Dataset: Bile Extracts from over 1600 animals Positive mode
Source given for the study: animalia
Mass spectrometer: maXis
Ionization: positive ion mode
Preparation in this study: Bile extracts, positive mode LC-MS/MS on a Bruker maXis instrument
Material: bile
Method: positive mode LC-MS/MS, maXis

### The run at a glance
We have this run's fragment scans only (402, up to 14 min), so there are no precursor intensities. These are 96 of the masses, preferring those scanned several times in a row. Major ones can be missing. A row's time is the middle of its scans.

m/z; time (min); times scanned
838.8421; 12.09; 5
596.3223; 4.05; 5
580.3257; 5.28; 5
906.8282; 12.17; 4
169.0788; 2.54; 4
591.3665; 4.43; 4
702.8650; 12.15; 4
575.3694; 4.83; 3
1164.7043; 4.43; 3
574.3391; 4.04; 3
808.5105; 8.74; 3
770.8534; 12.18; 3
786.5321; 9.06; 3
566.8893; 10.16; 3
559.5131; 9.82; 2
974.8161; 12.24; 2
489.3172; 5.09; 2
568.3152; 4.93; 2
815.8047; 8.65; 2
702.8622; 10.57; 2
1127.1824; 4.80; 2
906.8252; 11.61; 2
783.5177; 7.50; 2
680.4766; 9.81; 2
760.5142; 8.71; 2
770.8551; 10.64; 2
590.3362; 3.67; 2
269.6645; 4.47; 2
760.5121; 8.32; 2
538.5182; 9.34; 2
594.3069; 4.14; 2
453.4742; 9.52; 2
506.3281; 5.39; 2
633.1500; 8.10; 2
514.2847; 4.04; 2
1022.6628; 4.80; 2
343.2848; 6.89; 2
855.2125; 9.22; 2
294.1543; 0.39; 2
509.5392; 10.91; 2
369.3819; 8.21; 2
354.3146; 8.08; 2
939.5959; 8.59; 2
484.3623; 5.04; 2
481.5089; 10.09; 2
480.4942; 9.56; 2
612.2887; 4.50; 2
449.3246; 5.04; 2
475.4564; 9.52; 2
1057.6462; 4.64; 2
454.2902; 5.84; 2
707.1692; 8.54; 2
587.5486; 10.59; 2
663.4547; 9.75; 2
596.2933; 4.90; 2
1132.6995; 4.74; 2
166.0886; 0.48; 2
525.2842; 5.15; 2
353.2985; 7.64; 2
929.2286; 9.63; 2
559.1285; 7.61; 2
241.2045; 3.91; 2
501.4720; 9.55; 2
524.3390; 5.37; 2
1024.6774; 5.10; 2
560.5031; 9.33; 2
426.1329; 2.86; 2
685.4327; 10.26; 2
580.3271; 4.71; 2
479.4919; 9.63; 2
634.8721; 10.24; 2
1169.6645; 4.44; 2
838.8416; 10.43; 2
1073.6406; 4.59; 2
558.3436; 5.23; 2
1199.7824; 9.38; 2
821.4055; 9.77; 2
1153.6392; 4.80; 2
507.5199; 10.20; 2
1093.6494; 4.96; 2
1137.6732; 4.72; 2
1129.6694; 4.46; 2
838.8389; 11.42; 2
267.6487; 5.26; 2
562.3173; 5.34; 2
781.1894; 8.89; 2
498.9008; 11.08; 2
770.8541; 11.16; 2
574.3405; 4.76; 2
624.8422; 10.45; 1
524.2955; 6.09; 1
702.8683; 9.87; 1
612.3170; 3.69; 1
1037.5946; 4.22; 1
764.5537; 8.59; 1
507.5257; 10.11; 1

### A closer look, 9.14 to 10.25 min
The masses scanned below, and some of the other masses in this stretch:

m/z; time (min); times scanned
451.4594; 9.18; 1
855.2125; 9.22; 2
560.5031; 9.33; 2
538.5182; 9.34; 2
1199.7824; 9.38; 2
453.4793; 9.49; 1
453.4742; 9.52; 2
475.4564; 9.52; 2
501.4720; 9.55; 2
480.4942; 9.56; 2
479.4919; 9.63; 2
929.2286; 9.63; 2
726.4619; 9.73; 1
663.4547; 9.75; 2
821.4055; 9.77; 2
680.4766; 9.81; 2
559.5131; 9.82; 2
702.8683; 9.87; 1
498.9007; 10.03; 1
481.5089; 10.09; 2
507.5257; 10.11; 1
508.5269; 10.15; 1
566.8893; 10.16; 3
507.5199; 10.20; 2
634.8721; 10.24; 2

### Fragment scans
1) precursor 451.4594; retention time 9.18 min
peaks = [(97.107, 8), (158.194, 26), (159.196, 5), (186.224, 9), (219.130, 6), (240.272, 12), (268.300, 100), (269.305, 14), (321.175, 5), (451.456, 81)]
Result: Ranked ion formulas (unconfirmed): C29H59N2O+, score 0.14.

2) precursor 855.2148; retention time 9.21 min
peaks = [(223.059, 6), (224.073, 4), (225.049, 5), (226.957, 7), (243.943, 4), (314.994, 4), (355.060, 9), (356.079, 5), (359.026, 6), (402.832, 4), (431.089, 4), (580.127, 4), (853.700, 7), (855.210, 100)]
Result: Best ion formula, uncertain: C42H40NaO18+. This scan alone may not settle the call.
Annotated peaks:
  855.210 = C42H40NaO18+ (precursor)
  359.026 = C13H11O12+

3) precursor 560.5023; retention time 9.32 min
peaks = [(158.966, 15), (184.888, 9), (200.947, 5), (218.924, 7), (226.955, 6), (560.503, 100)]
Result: Composition C34H67NNaO3+; not identified further. Another ion of the same compound would help confirm this.

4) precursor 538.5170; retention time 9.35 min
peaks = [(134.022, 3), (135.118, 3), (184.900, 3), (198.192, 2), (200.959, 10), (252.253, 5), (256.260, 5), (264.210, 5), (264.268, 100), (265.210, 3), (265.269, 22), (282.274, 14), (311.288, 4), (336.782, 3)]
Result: Likely the lipid Cer 34:1;O2 (C34H67NO3, [M+H]+). This scan alone may not settle the call.
Annotated peaks:
  264.268 = C18H34N+

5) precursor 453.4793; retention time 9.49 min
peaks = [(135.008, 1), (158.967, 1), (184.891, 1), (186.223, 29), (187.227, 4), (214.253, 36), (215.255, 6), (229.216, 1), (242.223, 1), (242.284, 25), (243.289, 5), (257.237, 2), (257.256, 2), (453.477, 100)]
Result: [M+H]+ of C29H60N2O; probably 1-dodecyl-3-hexadecylurea, CCCCCCCCCCCCCCCCNC(=O)NCCCCCCCCCCCC or a near isomer. Class: Organic carbonic acids and derivatives.
Annotated peaks:
  453.477 = C29H61N2O+ (precursor)
  257.256 = C15H33N2O+
  242.284 = C16H36N+
  214.253 = C14H32N+
  186.223 = C12H28N+

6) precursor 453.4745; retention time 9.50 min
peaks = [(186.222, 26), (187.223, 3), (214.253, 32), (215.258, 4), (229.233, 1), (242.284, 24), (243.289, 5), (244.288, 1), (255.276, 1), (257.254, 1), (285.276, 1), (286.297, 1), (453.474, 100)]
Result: [M+H]+ of C29H60N2O; probably 1-dodecyl-3-hexadecylurea, CCCCCCCCCCCCCCCCNC(=O)NCCCCCCCCCCCC or a near isomer. Class: Organic carbonic acids and derivatives.
Annotated peaks:
  453.474 = C29H61N2O+ (precursor)
  242.284 = C16H36N+
  214.253 = C14H32N+
  186.222 = C12H28N+

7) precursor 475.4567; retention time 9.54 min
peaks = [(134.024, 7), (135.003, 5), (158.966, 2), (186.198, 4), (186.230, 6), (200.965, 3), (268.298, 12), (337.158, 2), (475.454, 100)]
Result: Appears at about the same time as scan 6, and the two masses fit one molecule, C29H60N2O, as [M+H]+ there and [M+Na]+ here. That would make the ion C29H60N2NaO+.

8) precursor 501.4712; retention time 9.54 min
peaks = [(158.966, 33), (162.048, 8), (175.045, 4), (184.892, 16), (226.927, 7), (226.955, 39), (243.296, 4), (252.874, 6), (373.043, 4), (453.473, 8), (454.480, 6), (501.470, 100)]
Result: Best ion formula, uncertain: C31H62N2NaO+. Another ion of the same compound would help confirm this.

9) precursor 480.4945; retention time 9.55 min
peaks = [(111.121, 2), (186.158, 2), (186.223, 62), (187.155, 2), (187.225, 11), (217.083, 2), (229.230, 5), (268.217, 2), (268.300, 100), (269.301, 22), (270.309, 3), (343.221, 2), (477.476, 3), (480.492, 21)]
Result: Best ion formula, uncertain: C31H63N2O+. The selected precursor is its M+1 isotope peak.

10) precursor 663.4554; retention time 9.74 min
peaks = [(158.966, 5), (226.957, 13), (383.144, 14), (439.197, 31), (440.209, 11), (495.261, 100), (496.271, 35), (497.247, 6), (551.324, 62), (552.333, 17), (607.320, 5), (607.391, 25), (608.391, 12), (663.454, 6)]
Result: Composition C42H64O4P+; not identified further. Class: Organic phosphoric acids and derivatives.
Annotated peaks:
  663.454 = C42H64O4P+ (precursor)
  607.391 = C38H56O4P+
  551.324 = C34H48O4P+
  495.261 = C30H40O4P+

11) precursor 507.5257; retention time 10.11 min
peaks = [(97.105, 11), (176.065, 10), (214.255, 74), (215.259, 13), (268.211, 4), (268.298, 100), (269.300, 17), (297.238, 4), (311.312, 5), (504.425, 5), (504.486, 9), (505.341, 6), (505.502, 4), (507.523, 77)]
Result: Composition C33H67N2O+; not identified further. This scan alone may not settle the call.

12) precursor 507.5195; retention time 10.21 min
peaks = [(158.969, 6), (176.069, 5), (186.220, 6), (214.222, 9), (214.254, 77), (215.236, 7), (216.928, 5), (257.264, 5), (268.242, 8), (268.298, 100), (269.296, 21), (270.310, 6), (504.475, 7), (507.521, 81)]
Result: C33H67N2O+; most likely C33H66N2O as [M+H]+. No structure assigned.
Candidates for C33H66N2O [M+H]+, with the chance of each:
  0.20 CCCCCCCCC=CCCCCCCCCNC(=O)NCCCCCCCCCCCCCC (in silico)
  0.80 other
Annotated peaks:
  507.521 = C33H67N2O+ (precursor)
  269.296 = C17H37N2+
  268.298 = C18H38N+
  215.236 = C14H31O+
  214.254 = C14H32N+
  186.220 = C12H28N+

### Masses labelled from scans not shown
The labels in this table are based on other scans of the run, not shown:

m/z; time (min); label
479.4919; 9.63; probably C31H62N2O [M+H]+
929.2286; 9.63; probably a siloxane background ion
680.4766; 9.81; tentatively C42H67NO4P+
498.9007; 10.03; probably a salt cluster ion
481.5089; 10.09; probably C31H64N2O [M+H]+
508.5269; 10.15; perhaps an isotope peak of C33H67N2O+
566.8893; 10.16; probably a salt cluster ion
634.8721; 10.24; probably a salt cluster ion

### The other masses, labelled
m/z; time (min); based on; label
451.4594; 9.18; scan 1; unknown
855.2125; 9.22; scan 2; tentatively C42H40NaO18+
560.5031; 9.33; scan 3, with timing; probably [M+Na]+ of the molecule that gives 538.5182 (likely Cer 34:1;O2)
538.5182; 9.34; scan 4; likely Cer 34:1;O2, C34H67NO3 [M+H]+
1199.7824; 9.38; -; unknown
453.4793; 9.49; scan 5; likely 1-dodecyl-3-hexadecylurea or an isomer, C29H60N2O [M+H]+, usually a lab contaminant
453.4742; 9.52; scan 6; likely 1-dodecyl-3-hexadecylurea or an isomer, C29H60N2O [M+H]+, usually a lab contaminant
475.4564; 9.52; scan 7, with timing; probably [M+Na]+ of the molecule that gives 453.4742 (likely 1-dodecyl-3-hexadecylurea or an isomer), usually a lab contaminant
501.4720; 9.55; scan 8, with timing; probably [M+Na]+ of the molecule that gives 479.4919 (C31H62N2O)
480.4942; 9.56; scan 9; perhaps an isotope peak of C31H63N2O+
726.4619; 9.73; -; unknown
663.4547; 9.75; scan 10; C42H64O4P+
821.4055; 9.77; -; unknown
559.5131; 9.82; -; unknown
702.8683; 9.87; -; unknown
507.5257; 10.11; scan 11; probably C33H67N2O+
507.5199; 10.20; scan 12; probably C33H66N2O [M+H]+

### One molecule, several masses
- At 9.34 min, 2 masses probably come from one molecule, likely Cer 34:1;O2 (C34H67NO3): 538.5182 [M+H]+ and 560.5031 [M+Na]+.
- At 9.52 min, 2 masses probably come from one molecule, likely 1-dodecyl-3-hexadecylurea or an isomer (C29H60N2O), usually a lab contaminant: 453.4742 [M+H]+ and 475.4564 [M+Na]+.
- At 9.63 min, 2 masses probably come from one molecule, C31H62N2O: 479.4919 [M+H]+ and 501.4720 [M+Na]+.